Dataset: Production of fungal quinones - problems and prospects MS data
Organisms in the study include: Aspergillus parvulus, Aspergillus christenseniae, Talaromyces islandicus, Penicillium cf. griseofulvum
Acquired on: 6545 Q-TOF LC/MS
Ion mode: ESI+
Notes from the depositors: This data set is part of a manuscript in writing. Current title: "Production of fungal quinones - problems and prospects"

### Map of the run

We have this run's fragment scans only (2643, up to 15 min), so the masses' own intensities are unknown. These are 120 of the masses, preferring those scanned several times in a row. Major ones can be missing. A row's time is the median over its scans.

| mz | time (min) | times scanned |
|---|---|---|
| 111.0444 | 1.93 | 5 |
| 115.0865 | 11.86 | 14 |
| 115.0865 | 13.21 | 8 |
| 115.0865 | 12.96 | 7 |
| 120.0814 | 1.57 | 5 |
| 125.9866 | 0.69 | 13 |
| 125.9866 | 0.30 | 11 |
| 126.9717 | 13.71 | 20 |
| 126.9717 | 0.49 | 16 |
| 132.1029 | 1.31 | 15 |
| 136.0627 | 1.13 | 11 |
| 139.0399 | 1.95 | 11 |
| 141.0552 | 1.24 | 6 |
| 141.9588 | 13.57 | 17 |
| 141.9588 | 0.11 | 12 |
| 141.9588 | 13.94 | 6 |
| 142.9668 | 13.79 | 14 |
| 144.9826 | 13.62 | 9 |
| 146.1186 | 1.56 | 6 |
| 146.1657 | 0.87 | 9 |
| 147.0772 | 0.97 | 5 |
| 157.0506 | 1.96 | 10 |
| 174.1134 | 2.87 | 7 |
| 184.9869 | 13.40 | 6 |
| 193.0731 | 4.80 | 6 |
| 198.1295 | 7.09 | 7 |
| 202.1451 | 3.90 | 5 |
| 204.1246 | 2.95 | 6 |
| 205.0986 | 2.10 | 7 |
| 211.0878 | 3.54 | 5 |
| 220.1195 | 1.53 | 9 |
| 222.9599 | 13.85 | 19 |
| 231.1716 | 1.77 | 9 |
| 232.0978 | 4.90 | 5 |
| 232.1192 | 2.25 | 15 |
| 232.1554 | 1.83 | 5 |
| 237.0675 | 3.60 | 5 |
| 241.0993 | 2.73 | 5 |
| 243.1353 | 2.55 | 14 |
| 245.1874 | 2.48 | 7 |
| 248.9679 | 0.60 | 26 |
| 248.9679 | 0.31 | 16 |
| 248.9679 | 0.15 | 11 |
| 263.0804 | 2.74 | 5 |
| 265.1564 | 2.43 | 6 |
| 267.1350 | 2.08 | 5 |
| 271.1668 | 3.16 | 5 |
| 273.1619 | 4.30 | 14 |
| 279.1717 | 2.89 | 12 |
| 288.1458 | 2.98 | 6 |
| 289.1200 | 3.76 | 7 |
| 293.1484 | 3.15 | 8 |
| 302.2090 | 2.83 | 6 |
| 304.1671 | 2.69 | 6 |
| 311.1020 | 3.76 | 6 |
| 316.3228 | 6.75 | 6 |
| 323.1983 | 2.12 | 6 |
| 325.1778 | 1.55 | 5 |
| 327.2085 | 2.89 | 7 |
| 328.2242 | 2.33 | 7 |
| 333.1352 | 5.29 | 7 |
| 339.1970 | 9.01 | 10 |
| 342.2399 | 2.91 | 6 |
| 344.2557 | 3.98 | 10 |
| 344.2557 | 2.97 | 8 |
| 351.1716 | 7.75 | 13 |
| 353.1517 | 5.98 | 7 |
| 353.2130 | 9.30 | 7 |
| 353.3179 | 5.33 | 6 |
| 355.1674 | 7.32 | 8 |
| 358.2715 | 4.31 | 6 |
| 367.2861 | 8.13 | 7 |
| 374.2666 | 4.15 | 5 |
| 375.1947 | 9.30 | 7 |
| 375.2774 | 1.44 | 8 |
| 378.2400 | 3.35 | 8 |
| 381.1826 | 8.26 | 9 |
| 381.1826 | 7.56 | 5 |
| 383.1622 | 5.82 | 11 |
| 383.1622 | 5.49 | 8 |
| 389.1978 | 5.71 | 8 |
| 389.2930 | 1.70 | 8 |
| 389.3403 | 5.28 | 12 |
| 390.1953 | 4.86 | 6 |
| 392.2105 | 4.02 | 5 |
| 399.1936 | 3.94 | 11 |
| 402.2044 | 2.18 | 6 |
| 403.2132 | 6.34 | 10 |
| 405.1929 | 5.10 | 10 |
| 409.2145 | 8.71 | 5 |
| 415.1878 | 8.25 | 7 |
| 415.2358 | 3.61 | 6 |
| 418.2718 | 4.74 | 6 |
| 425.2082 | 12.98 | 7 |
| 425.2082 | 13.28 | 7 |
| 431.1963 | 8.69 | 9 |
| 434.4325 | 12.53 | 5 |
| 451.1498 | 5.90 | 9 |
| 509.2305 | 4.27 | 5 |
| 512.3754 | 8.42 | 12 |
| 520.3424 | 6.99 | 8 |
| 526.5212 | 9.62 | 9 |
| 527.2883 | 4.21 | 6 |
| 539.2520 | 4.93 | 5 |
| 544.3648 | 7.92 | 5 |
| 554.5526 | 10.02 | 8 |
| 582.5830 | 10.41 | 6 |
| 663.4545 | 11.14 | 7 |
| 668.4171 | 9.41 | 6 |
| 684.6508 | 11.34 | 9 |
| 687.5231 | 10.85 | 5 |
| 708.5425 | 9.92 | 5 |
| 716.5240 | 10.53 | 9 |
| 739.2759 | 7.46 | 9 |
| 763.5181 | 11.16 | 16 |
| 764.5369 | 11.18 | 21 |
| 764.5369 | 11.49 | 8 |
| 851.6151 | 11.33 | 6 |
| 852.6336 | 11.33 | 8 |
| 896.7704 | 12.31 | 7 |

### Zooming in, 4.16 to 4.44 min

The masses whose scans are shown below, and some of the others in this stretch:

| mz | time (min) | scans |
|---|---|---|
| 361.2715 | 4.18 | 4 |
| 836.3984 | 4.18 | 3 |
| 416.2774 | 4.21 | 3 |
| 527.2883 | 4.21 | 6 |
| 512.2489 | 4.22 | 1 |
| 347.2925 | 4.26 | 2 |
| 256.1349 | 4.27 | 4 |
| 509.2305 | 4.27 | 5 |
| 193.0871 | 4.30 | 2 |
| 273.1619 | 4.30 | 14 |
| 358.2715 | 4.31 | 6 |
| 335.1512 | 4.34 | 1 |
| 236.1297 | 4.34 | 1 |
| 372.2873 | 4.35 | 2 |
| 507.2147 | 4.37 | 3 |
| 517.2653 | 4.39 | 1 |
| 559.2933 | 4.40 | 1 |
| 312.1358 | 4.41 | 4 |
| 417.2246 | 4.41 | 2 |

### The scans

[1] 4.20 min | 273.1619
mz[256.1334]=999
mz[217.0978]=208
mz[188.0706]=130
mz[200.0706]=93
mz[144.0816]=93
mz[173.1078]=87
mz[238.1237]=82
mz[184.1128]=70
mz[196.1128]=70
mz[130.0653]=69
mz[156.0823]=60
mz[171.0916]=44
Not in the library, but it fragments like Tryptophan butyl ester (CCCCOC(=O)C(N)Cc1c[nH]c2ccccc12) offset by +12.0000 = +C. Formula C16H20N2O2, [M+H]+. Treat the relationship as a lead only.

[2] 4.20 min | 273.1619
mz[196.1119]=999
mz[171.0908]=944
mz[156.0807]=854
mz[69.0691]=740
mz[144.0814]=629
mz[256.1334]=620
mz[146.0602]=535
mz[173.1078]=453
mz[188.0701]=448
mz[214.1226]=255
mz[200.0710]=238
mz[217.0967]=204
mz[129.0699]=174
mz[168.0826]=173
C16H21N2O2+; most likely C16H20N2O2 as [M+H]+. No structure assigned.
Candidates for C16H20N2O2 [M+H]+, with the chance of each: CC(C)=CCc1cccc2[nH]cc(CC(N)C(=O)O)c12, p=0.35; 7-(3-methylbut-2-enyl)-tryptophan, CC(C)=CCc1cccc2c(CC(N)C(=O)O)c[nH]c12, p=0.11; CC(C)=CCc1[nH]c2ccccc2c1CC(N)C(=O)O, p=0.04; something else, p=0.50

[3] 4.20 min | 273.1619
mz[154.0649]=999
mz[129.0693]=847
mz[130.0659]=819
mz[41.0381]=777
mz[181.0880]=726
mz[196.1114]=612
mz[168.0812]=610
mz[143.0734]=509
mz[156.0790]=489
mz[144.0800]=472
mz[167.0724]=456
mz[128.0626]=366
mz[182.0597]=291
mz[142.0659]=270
C16H21N2O2+; most likely C16H20N2O2 as [M+H]+. No structure assigned.
Candidates for C16H20N2O2 [M+H]+, with the chance of each: CC(C)=CCc1cccc2[nH]cc(CC(N)C(=O)O)c12, p=0.40; 7-(3-methylbut-2-enyl)-tryptophan, CC(C)=CCc1cccc2c(CC(N)C(=O)O)c[nH]c12, p=0.08; C=CC(C)(C)c1cccc2c(CC(N)C(=O)O)c[nH]c12, p=0.04; C=CC(C)(C)c1cccc2[nH]cc(CC(N)C(=O)O)c12, p=0.04; something else, p=0.44

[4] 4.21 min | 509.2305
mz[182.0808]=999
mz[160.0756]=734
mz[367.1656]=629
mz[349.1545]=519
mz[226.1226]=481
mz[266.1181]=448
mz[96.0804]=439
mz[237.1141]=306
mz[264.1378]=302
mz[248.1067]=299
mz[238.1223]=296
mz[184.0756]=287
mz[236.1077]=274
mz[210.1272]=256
Low-mass fragments fit 96.0804 C6H10N+.

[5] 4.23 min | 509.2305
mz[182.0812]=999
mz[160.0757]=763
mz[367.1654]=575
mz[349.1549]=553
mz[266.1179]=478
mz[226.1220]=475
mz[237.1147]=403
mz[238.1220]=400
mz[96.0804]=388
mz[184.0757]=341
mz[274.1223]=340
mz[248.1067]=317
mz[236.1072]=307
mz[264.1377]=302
Low-mass fragments fit 96.0804 C6H10N+.

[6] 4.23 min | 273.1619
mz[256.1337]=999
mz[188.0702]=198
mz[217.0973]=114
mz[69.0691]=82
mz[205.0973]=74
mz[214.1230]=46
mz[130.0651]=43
C16H21N2O2+; most likely C16H20N2O2 as [M+H]+. No structure assigned.
Candidates for C16H20N2O2 [M+H]+, with the chance of each: CC(C)=CCc1cccc2[nH]cc(CC(N)C(=O)O)c12, p=0.20; R-n-dmat, C=CC(C)(C)n1cc(CC(N)C(=O)O)c2ccccc21, p=0.12; 2-amino-3-[1-(3-methylbut-2-enyl)indol-3-yl]propanoic acid, CC(C)=CCn1cc(CC(N)C(=O)O)c2ccccc21, p=0.04; 7-(3-methylbut-2-enyl)-tryptophan, CC(C)=CCc1cccc2c(CC(N)C(=O)O)c[nH]c12, p=0.04; CC(C)=CCc1ccc2c(CC(N)C(=O)O)c[nH]c2c1, p=0.04; something else, p=0.56

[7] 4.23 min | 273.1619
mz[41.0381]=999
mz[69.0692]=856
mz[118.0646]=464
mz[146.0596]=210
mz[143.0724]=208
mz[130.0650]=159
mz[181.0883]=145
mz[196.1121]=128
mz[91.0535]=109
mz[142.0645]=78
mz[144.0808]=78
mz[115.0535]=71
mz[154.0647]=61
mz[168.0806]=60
The ion is C16H21N2O2+.
Candidates for C16H20N2O2 [M+H]+, with the chance of each: 2-amino-3-[1-(3-methylbut-2-enyl)indol-3-yl]propanoic acid, CC(C)=CCn1cc(CC(N)C(=O)O)c2ccccc21, p=0.04; R-n-dmat, C=CC(C)(C)n1cc(CC(N)C(=O)O)c2ccccc21, p=0.04; CC(C)=CCc1cccc2[nH]cc(CC(N)C(=O)O)c12, p=0.04; something else, p=0.88

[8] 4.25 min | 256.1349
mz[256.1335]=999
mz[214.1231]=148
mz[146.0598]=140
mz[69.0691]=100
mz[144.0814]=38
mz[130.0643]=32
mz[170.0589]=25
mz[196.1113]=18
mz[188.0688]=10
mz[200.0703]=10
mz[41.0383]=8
Appears at about the same time as scan 1, and together they fit one molecule, C16H20N2O2, as [M+H]+ there and [M+H-NH3]+ here. So this ion is probably C16H18NO2+.

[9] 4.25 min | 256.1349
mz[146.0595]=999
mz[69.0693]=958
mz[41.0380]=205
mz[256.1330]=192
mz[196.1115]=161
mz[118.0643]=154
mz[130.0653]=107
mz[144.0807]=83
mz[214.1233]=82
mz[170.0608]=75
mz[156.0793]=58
Elutes with scan 1, and the two masses fit one molecule, C16H20N2O2, as [M+H]+ there and [M+H-NH3]+ here. So this ion is probably C16H18NO2+.

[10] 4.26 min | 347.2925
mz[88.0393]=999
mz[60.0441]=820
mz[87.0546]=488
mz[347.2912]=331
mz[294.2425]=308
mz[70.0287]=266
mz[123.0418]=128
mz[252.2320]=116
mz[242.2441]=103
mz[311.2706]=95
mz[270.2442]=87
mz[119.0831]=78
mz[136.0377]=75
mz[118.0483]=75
C18H39N2O4+; most likely C18H38N2O4 as [M+H]+. No structure assigned.

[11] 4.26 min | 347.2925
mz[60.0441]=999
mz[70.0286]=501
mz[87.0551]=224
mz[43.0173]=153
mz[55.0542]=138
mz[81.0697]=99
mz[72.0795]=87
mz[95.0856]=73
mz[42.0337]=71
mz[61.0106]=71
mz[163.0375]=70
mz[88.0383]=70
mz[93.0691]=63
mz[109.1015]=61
Assigned product ions: 87.0551 C3H7N2O+, 70.0286 C3H4NO+, 60.0441 C2H6NO+, 43.0173 C2H3O+. C18H39N2O4+; most likely C18H38N2O4 as [M+H]+. No structure assigned.

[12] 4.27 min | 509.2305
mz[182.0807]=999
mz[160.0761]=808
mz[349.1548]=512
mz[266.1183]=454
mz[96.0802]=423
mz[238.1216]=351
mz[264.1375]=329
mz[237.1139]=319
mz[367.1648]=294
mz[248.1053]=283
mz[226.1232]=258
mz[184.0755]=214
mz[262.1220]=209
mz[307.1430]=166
Low-mass fragments fit 96.0802 C6H10N+.

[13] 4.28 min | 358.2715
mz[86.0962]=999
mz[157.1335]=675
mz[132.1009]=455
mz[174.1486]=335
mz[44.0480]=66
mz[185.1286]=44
Fragments: 174.1486 C9H20NO2+, 157.1335 C8H17N2O+, 132.1009 C6H14NO2+, 86.0962 C5H12N+. C18H36N3O4+; most likely C18H35N3O4 as [M+H]+. No structure assigned.

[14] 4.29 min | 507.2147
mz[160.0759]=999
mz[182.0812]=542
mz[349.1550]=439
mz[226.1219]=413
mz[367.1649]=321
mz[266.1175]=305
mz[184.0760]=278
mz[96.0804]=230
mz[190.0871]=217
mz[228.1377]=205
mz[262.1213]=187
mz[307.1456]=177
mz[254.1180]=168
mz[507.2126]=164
Low-mass fragments fit 96.0804 C6H10N+.

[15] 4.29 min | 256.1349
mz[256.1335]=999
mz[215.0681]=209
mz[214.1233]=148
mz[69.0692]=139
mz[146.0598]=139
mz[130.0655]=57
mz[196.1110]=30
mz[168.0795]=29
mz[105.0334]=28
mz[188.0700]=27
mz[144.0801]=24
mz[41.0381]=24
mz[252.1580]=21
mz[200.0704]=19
Comes out with scan 1, and the two masses fit one molecule, C16H20N2O2, as [M+H]+ there and [M+H-NH3]+ here. The ion is then C16H18NO2+.

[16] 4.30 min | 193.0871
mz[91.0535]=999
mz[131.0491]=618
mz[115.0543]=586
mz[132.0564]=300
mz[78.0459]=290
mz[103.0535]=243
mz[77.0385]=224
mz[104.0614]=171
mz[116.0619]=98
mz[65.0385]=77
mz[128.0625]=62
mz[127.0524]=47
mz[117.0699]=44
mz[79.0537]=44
The ion is C11H13O3+.

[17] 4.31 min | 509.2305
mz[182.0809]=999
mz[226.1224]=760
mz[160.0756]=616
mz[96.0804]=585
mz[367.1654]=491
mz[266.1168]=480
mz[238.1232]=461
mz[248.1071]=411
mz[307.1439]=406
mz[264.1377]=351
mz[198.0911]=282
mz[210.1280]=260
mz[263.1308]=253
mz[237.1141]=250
Low-mass fragments fit 96.0804 C6H10N+.

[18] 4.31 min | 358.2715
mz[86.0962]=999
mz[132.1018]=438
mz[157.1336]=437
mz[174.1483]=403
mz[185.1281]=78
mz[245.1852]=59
Assigned product ions: 245.1852 C12H25N2O3+, 185.1281 C9H17N2O2+, 174.1483 C9H20NO2+, 157.1336 C8H17N2O+, 132.1018 C6H14NO2+, 86.0962 C5H12N+. C18H36N3O4+; most likely C18H35N3O4 as [M+H]+. No structure assigned.

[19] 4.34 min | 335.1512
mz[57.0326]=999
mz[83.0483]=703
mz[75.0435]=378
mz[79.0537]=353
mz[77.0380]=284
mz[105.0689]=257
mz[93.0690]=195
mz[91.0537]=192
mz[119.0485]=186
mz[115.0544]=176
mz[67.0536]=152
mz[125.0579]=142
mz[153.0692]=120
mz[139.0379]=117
C18H23O6+; most likely C18H22O6 as [M+H]+. No structure assigned.
Candidates for C18H22O6 [M+H]+, with the chance of each: Asteltoxin G, COc1cc(=O)oc(C=CC=CC=CC2OCC(C)(O)C2O)c1C, p=0.28; COc1cc(C=CC=CC=CC2OCC(C)(O)C2O)oc(=O)c1C (in silico), p=0.05; something else, p=0.67

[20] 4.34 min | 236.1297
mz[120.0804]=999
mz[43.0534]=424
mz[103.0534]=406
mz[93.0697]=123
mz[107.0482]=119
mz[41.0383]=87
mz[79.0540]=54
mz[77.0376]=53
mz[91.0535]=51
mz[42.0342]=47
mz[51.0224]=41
Fragment formulas: 120.0804 C8H10N+, 103.0534 C8H7+, 43.0534 C3H7+. C13H18NO3+; most likely C13H17NO3 as [M+H]+. No structure assigned. Class: Carboxylic acids and derivatives.
Candidates for C13H17NO3 [M+H]+, with the chance of each: 2-(2-methylpropanoylamino)-3-phenylpropanoic acid, CC(C)C(=O)NC(Cc1ccccc1)C(=O)O, p=0.47; Phe-C4:0, CCCC(=O)NC(Cc1ccccc1)C(=O)O, p=0.03; something else, p=0.50

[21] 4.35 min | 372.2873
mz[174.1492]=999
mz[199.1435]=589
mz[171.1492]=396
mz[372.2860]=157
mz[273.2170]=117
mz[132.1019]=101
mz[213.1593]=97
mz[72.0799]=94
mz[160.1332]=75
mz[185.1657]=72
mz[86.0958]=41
C19H38N3O4+; most likely C19H37N3O4 as [M+H]+. No structure assigned.

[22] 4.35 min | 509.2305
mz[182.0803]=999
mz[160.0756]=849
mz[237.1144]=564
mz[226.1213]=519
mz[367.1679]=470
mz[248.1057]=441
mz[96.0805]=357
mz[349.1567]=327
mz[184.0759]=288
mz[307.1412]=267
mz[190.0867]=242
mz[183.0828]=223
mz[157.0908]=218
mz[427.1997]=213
Low-mass fragments fit 96.0805 C6H10N+.

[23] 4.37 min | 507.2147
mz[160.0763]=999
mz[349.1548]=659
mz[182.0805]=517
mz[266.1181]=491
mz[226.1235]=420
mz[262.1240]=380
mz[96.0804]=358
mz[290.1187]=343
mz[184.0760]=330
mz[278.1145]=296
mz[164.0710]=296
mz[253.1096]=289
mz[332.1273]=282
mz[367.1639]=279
Low-mass fragments fit 96.0804 C6H10N+.

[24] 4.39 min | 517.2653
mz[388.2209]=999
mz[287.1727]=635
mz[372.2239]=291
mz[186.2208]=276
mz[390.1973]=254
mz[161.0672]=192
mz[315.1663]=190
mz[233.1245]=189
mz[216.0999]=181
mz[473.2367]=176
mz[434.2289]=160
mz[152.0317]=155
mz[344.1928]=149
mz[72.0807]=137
Mass differences fit C5H7NO3 to 388.2209. Tentative composition C24H38N4NaO7+.

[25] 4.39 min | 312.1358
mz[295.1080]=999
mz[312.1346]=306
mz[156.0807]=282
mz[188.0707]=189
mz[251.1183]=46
Fragments: 295.1080 C17H15N2O3+, 188.0707 C11H10NO2+, 156.0807 C11H10N+. C17H18N3O3+; most likely C17H17N3O3 as [M+H]+. No structure assigned.

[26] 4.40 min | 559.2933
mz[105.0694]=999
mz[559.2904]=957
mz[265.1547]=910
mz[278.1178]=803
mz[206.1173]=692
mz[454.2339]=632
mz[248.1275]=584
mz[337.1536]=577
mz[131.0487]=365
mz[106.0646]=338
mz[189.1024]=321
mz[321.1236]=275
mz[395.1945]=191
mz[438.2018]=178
Fragments: 278.1178 C18H16NO2+, 265.1547 C14H21N2O3+, 206.1173 C12H16NO2+, 105.0694 C8H9+. C32H39N4O5+; most likely C32H38N4O5 as [M+H]+. No structure assigned.
Candidates for C32H38N4O5 [M+H]+, with the chance of each: CC(C)C(NC(=O)CC(NC(=O)CC(NC(=O)CC(N)c1ccccc1)c1ccccc1)c1ccccc1)C(=O)O (in silico), p=0.20; something else, p=0.80

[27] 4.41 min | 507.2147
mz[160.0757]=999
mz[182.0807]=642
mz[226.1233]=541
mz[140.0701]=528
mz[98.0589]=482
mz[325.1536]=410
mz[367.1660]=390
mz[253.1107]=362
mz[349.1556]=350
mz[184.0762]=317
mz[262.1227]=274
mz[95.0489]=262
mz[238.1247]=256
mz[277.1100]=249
Unknown.

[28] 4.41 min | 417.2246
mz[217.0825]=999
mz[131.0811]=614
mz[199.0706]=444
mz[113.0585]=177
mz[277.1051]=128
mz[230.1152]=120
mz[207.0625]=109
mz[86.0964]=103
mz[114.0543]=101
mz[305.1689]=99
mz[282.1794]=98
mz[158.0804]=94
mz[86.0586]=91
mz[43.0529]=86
Low-mass fragments fit 114.0543 C5H8NO2+, 86.0964 C5H12N+, 86.0586 C4H8NO+.

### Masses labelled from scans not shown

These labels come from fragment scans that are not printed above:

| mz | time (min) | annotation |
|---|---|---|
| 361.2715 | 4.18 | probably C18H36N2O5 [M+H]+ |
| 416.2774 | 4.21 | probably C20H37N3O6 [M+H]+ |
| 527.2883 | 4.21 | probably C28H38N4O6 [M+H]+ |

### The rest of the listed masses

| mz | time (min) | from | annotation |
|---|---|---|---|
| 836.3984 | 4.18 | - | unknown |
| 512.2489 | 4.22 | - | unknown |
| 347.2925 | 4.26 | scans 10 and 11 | probably C18H38N2O4 [M+H]+ |
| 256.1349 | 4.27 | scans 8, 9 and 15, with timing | probably [M+H-NH3]+ of the molecule that gives 273.1619 (C16H20N2O2) |
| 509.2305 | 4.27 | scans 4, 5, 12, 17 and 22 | unknown |
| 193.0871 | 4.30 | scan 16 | C11H13O3+ |
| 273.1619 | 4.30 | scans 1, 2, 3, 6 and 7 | probably C16H20N2O2 [M+H]+ |
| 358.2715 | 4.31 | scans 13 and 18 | probably C18H35N3O4 [M+H]+ |
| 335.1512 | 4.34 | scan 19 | probably C18H22O6 [M+H]+ |
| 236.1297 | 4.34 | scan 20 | probably C13H17NO3 [M+H]+ |
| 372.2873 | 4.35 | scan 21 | probably C19H37N3O4 [M+H]+ |
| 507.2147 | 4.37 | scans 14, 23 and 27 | unknown |
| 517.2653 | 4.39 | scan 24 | tentatively C24H38N4NaO7+ |
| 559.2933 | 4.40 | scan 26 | probably C32H38N4O5 [M+H]+ |
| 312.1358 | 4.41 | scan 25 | probably C17H17N3O3 [M+H]+ |
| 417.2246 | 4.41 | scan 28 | unknown |

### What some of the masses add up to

- At 4.30 min, 2 masses probably come from one molecule, C16H20N2O2: 273.1619 [M+H]+ and 256.1349 [M+H-NH3]+.